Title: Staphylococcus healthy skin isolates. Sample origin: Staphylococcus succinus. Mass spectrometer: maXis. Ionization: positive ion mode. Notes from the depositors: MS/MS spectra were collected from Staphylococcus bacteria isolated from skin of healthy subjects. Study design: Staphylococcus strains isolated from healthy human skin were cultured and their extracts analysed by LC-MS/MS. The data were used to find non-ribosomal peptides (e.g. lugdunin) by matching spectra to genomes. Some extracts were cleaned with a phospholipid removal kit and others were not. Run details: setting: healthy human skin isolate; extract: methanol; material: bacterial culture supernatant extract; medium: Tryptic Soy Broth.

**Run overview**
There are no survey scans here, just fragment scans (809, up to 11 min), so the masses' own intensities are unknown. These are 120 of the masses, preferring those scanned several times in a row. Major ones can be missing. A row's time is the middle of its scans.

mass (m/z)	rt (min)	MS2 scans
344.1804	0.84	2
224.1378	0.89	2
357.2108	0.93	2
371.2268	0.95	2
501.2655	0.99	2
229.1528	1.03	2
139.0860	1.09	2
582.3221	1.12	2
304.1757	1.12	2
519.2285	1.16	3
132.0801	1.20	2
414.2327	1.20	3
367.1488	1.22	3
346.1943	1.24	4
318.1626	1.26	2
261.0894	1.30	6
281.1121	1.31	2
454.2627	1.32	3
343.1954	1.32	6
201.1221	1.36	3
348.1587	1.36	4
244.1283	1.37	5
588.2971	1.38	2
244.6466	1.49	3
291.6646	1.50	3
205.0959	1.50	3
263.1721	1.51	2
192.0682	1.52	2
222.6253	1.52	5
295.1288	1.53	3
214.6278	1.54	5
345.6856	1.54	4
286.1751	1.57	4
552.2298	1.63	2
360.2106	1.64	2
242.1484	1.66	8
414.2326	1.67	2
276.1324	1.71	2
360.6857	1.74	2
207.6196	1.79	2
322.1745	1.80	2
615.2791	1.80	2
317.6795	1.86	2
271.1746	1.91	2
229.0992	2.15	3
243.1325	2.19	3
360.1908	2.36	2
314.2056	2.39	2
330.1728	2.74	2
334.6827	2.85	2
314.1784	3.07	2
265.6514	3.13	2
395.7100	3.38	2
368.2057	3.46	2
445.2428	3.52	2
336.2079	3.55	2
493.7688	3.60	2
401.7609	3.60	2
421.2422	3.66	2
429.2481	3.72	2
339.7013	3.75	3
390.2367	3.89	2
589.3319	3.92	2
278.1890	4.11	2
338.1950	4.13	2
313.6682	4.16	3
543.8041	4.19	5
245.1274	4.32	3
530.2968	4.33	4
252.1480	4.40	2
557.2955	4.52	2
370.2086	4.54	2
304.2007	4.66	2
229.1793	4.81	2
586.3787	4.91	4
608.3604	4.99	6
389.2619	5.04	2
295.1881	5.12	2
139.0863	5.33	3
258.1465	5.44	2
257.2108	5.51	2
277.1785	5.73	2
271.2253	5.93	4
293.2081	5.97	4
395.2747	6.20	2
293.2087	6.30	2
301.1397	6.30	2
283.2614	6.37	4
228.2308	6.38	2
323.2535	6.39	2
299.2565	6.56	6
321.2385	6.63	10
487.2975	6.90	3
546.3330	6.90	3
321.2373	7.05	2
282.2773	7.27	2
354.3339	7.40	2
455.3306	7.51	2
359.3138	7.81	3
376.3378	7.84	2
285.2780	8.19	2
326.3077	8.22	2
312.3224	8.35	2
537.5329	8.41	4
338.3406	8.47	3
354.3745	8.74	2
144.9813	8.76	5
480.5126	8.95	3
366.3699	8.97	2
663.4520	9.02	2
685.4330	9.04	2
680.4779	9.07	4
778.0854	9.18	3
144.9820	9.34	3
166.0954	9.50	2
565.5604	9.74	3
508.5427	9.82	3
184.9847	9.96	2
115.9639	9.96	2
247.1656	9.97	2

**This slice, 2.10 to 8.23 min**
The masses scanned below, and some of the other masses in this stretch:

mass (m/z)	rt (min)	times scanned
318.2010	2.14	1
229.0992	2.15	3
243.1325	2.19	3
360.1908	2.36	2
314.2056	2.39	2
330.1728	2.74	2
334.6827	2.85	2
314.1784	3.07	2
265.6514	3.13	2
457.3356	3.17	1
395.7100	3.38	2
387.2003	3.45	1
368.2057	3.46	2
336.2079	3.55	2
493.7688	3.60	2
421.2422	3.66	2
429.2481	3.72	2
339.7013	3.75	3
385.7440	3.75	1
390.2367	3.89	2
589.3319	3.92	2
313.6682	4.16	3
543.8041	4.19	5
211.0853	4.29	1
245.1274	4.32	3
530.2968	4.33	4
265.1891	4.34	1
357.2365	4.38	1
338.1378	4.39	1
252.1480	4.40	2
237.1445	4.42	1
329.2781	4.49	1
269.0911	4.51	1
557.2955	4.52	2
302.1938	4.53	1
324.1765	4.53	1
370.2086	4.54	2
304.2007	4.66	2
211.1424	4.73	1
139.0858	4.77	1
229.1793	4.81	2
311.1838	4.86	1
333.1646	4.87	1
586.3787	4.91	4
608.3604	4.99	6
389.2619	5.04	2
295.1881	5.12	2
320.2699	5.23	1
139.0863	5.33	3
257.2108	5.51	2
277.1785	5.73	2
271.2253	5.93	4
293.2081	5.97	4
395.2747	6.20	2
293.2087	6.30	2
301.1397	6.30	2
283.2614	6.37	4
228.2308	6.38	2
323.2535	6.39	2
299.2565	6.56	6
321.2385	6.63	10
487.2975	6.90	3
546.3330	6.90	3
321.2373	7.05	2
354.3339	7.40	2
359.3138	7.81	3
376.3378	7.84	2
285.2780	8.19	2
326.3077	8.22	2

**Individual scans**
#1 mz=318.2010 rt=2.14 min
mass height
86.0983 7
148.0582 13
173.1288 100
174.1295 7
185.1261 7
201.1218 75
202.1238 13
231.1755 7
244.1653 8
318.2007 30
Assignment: C14H28N3O5+; most likely C14H27N3O5 as [M+H]+. No structure assigned. Likely class: Carboxylic acids and derivatives.
Chance of each structure for C14H27N3O5 [M+H]+:
Ser-Leu-Val, CC(C)CC(NC(=O)C(N)CO)C(=O)NC(C(=O)O)C(C)C 19%
Ser-Ile-Val, CCC(C)C(NC(=O)C(N)CO)C(=O)NC(C(=O)O)C(C)C 11%
none of these 70%
Peaks:
m/z 173.1288 C8H17N2O2+
m/z 185.1261 C9H17N2O2+
m/z 201.1218 C9H17N2O3+
m/z 244.1653 C11H22N3O3+
m/z 318.2007 C14H28N3O5+ precursor

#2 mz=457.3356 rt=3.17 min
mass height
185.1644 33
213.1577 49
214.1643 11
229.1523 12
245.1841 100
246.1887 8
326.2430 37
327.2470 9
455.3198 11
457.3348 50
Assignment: C23H45N4O5+; most likely C23H44N4O5 as [M+H]+. No structure assigned.
Peaks:
m/z 185.1644 C10H21N2O+
m/z 213.1577 C11H21N2O2+
m/z 229.1523 C11H21N2O3+
m/z 245.1841 C12H25N2O3+
m/z 326.2430 C17H32N3O3+
m/z 457.3348 C23H45N4O5+ precursor

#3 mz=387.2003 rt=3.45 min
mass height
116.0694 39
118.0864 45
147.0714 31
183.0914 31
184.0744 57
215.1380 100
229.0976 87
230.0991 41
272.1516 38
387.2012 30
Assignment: Low-mass fragments fit 118.0864 C5H12NO2+, 116.0694 C5H10NO2+.

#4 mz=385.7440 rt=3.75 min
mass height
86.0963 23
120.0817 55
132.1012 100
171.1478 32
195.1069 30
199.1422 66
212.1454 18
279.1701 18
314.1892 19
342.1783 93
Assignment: Low-mass fragments fit 86.0963 C5H12N+. Possible markers: 86.0963 (leucine or isoleucine immonium).

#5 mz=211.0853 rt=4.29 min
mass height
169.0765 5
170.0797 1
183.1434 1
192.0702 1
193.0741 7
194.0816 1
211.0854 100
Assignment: Likely 1-acetyl beta carboline, CC(=O)c1nccc2c1[nH]c1ccccc12 (C13H10N2O, [M+H]+).
Chance of each structure for C13H10N2O [M+H]+:
1-acetyl beta carboline, CC(=O)c1nccc2c1[nH]c1ccccc12 71%
1-(3H-benzo[e]benzimidazol-2-yl)ethanone, CC(=O)c1nc2c(ccc3ccccc32)[nH]1 5%
none of these 24%
Peaks:
m/z 169.0765 C11H9N2+
m/z 193.0741 C13H9N2+
m/z 211.0854 C13H11N2O+ precursor

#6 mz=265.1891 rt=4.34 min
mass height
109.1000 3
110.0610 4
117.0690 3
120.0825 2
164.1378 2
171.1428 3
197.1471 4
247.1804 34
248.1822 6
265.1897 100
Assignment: Ion formula C15H25N2O2+; adduct and structure open.
Chance of each structure for C15H24N2O2 [M+H]+:
Oxymatrine, O=C1CCCC2C3CCC[N+]4([O-])CCCC(CN12)C34 17%
none of these 83%
Peaks:
m/z 109.1000 C8H13+
m/z 110.0610 C6H8NO+
m/z 117.0690 C9H9+
m/z 120.0825 C8H10N+
m/z 247.1804 C15H23N2O+
m/z 265.1897 C15H25N2O2+ precursor

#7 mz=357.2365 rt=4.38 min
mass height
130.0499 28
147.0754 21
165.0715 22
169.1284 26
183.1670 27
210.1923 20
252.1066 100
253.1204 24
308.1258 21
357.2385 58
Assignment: Unassigned.

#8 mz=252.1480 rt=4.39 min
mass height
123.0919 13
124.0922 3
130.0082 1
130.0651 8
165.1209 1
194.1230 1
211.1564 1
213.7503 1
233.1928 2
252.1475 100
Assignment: C16H18N3+; most likely C16H17N3 as [M+H]+. No structure assigned. A better scan would help confirm this.
Peaks:
m/z 123.0919 C7H11N2+
m/z 130.0651 C9H8N+
m/z 252.1475 C16H18N3+ precursor

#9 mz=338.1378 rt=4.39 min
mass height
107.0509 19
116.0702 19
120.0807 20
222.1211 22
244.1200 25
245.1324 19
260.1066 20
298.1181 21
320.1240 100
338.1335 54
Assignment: Candidate ion formulas, none certain: C20H20NO4+ 0.87. The first would be C20H19NO4 as [M+H]+. Assuming C20H20NO4+: assigned product ions: 320.1240 C20H18NO3+, 260.1066 C18H14NO+, 245.1324 C19H17+, 120.0807 C8H10N+, 116.0702 C5H10NO2+, 107.0509 C7H7O+.

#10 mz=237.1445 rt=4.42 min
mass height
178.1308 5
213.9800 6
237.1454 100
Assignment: Tentative composition C12H22NaO3+. This ion alone may not settle the call.

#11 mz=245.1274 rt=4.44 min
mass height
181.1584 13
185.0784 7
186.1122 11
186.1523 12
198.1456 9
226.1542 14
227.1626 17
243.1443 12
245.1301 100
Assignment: Tentative composition C14H17N2O2+. A better scan would help confirm this.

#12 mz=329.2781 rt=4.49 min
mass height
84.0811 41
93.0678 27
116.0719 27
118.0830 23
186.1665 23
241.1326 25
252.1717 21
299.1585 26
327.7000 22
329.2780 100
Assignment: Tentative composition C18H37N2O3+. A better scan would help confirm this. Some main peaks are unassigned, so the spectrum may be mixed.

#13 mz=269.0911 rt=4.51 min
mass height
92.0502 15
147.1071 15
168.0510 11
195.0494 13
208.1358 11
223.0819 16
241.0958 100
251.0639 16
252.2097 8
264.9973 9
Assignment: C15H13N2O3+; most likely C15H12N2O3 as [M+H]+. No structure assigned. A better scan would help confirm this.
Peaks:
m/z 92.0502 C6H6N+
m/z 241.0958 C14H13N2O2+

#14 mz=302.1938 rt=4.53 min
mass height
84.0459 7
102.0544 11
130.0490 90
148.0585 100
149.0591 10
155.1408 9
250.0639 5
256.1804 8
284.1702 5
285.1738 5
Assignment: Low-mass fragments fit 102.0544 C4H8NO2+, 84.0459 C4H6NO+.

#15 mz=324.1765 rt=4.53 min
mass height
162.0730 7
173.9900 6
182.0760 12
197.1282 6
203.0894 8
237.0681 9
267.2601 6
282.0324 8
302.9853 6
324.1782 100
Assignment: Ion formula C15H27NNaO5+; adduct and structure open. This ion alone may not settle the call.

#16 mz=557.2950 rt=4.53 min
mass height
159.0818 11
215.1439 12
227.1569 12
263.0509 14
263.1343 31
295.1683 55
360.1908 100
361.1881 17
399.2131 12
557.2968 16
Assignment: C29H41N4O7+; most likely C29H40N4O7 as [M+H]+. No structure assigned. A better scan would help confirm this.
Peaks:
m/z 159.0818 C11H11O+
m/z 215.1439 C15H19O+
m/z 263.1343 C9H19N4O5+
m/z 360.1908 C19H26N3O4+
m/z 557.2968 C29H41N4O7+ precursor

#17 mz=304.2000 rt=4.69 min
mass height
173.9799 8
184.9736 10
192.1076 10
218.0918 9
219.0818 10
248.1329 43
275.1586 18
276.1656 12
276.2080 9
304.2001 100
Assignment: Tentative composition C17H26N3O2+. A better scan would help confirm this.

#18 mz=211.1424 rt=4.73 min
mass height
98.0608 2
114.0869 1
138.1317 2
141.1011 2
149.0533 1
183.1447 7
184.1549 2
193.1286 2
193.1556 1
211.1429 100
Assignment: Tentative composition C11H19N2O2+.

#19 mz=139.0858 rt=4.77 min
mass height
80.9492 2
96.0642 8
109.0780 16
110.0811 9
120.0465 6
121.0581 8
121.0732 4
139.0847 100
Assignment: Ion formula C7H11N2O+; adduct and structure open. A better scan would help confirm this.

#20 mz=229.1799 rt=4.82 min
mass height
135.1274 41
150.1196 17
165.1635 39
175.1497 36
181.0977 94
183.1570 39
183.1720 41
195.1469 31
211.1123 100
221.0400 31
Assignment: Mass differences fit 3 H2O to 175.1497, CH2O2 + H2O to 165.1635.

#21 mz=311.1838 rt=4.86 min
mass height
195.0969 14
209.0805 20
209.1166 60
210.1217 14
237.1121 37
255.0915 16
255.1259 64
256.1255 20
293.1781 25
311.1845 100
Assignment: Tentative composition C17H27O5+. A better scan would help confirm this.

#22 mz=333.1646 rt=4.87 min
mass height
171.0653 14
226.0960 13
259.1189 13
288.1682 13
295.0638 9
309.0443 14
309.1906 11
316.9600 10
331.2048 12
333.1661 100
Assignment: Tentative composition C17H26NaO5+. This ion alone may not settle the call.

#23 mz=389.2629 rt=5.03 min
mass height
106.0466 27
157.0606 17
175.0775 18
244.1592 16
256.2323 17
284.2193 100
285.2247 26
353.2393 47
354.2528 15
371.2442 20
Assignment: Tentative composition C24H37O4+. The call may need more than this one scan. Some main peaks are unassigned, so the spectrum may be mixed.

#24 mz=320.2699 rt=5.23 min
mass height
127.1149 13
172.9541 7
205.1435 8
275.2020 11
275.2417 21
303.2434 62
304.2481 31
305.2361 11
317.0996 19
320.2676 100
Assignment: C19H34N3O+; most likely C19H33N3O as [M+H]+. No structure assigned.
Chance of each structure for C19H33N3O [M+H]+:
CC(C)CC(CCN(C(C)C)C(C)C)(C(N)=O)c1ccccn1 23%
3-tetradecylpyrazine-2-carboxamide, CCCCCCCCCCCCCCc1nccnc1C(N)=O 6%
none of these 71%
Peaks:
m/z 303.2434 C19H31N2O+
m/z 320.2676 C19H34N3O+ precursor

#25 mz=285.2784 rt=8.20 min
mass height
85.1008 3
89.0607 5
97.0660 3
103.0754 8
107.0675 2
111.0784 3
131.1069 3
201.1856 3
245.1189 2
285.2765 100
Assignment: Ion formula C18H37O2+; adduct and structure open.
Chance of each structure for C18H36O2 [M+H]+:
stearic acid, CCCCCCCCCCCCCCCCCC(=O)O 10%
ethyl hexadecanoate, CCCCCCCCCCCCCCCC(=O)OCC 5%
none of these 85%
Peaks:
m/z 85.1008 C6H13+
m/z 97.0660 C6H9O+
m/z 103.0754 C5H11O2+
m/z 111.0784 C7H11O+
m/z 131.1069 C7H15O2+
m/z 201.1856 C12H25O2+
m/z 285.2765 C18H37O2+ precursor

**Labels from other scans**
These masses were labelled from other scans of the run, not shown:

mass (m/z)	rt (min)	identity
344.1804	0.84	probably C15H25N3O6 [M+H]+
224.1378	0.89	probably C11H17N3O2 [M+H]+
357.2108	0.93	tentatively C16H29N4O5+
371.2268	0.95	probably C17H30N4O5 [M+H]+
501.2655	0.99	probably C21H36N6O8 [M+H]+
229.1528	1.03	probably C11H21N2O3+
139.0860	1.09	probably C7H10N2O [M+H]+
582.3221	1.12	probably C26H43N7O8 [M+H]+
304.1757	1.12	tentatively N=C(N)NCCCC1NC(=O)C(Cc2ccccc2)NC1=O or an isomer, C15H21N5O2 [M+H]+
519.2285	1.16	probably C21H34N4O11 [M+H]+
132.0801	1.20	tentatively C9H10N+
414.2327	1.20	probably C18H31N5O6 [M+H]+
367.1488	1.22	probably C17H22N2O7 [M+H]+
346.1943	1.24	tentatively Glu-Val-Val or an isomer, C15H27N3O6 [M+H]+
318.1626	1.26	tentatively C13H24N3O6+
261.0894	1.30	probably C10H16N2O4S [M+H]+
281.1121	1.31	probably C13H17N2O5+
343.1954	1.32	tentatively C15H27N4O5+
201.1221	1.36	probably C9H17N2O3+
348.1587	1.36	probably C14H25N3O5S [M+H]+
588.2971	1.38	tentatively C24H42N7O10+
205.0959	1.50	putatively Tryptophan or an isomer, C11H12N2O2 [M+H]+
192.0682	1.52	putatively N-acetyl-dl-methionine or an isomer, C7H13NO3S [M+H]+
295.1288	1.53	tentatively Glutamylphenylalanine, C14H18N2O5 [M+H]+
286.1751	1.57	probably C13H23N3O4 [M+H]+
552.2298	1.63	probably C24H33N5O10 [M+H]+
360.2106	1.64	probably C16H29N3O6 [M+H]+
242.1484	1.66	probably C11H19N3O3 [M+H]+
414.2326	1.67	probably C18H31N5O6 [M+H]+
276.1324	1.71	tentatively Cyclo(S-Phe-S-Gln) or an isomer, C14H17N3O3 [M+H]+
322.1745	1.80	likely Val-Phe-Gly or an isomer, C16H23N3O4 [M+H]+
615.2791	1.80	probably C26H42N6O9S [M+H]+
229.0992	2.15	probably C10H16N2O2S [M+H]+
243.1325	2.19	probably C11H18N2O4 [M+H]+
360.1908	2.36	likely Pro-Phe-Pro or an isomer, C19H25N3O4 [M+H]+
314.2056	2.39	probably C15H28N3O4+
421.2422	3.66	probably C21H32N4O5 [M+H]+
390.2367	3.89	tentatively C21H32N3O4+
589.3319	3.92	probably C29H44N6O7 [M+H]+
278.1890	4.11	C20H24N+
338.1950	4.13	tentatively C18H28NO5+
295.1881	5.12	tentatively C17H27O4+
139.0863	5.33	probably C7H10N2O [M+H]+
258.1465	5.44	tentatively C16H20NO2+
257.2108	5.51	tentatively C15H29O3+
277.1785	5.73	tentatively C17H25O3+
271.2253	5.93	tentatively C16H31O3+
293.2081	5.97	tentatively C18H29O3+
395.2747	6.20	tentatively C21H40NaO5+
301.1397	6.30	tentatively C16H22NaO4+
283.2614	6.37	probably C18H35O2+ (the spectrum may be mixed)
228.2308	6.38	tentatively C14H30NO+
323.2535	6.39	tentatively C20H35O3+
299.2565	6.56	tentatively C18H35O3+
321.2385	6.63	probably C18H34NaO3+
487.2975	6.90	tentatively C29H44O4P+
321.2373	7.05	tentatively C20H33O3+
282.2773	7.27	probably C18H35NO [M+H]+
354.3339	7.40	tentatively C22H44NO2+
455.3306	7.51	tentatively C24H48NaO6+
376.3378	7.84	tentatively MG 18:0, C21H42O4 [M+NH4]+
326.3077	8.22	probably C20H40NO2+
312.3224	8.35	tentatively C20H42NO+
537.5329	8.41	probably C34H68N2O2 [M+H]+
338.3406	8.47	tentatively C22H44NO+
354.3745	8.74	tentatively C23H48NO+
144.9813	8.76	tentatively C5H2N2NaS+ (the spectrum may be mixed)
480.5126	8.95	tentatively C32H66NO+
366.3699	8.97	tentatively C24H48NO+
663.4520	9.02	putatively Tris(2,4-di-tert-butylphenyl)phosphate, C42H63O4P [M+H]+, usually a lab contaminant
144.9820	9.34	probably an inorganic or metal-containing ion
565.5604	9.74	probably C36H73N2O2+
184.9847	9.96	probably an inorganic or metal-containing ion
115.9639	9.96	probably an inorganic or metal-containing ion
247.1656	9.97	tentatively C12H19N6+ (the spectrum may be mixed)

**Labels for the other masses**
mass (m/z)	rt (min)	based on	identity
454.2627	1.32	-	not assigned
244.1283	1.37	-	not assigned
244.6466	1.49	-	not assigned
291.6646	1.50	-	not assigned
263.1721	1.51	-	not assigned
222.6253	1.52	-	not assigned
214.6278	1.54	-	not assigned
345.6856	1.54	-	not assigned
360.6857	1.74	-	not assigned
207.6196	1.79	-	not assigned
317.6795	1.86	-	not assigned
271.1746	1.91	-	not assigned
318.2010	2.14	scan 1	probably C14H27N3O5 [M+H]+
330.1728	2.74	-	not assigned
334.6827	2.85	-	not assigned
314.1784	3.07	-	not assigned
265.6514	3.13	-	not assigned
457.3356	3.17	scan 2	probably C23H44N4O5 [M+H]+
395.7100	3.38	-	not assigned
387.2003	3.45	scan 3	not assigned
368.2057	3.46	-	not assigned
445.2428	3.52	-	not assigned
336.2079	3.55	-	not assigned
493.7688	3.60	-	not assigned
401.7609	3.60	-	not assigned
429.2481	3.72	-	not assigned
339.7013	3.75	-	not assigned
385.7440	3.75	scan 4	not assigned
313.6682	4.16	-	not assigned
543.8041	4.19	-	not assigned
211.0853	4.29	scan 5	likely 1-acetyl beta carboline, C13H10N2O [M+H]+
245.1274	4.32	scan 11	tentatively C14H17N2O2+
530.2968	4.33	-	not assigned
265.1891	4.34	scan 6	C15H25N2O2+
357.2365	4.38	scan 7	not assigned
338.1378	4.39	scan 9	not assigned
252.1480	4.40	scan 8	probably C16H17N3 [M+H]+
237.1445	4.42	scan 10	tentatively C12H22NaO3+
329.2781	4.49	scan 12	tentatively C18H37N2O3+ (the spectrum may be mixed)
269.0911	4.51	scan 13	probably C15H12N2O3 [M+H]+
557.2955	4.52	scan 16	probably C29H40N4O7 [M+H]+
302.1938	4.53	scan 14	not assigned
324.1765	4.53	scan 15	probably C15H27NNaO5+
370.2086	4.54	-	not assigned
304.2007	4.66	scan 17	tentatively C17H26N3O2+
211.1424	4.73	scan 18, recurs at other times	tentatively C11H19N2O2+ (perhaps background, or a peak's tail)
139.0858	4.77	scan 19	probably C7H11N2O+
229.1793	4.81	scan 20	not assigned
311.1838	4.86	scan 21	tentatively C17H27O5+
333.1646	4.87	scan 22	tentatively C17H26NaO5+
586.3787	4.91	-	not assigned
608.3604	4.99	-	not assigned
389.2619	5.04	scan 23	tentatively C24H37O4+ (the spectrum may be mixed)
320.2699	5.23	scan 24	probably C19H33N3O [M+H]+
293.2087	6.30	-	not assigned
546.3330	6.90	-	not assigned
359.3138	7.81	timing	probably [M+H]+ of the molecule that gives 376.3378 (tentatively MG 18:0)
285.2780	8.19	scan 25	C18H37O2+
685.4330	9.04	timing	probably [M+Na]+ of the molecule that gives 663.4520 (putatively Tris(2,4-di-tert-butylphenyl)phosphate), usually a lab contaminant
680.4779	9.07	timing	probably [M+NH4]+ of the molecule that gives 663.4520 (putatively Tris(2,4-di-tert-butylphenyl)phosphate), usually a lab contaminant
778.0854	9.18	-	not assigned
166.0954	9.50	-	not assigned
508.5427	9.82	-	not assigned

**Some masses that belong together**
- At 7.84 min, 2 masses probably come from one molecule, tentatively MG 18:0 (C21H42O4): 376.3378 [M+NH4]+ and 359.3138 [M+H]+.
- At 9.02 min, 3 masses probably come from one molecule, putatively Tris(2,4-di-tert-butylphenyl)phosphate (C42H63O4P), usually a lab contaminant: 663.4520 [M+H]+, 685.4330 [M+Na]+ and 680.4779 [M+NH4]+.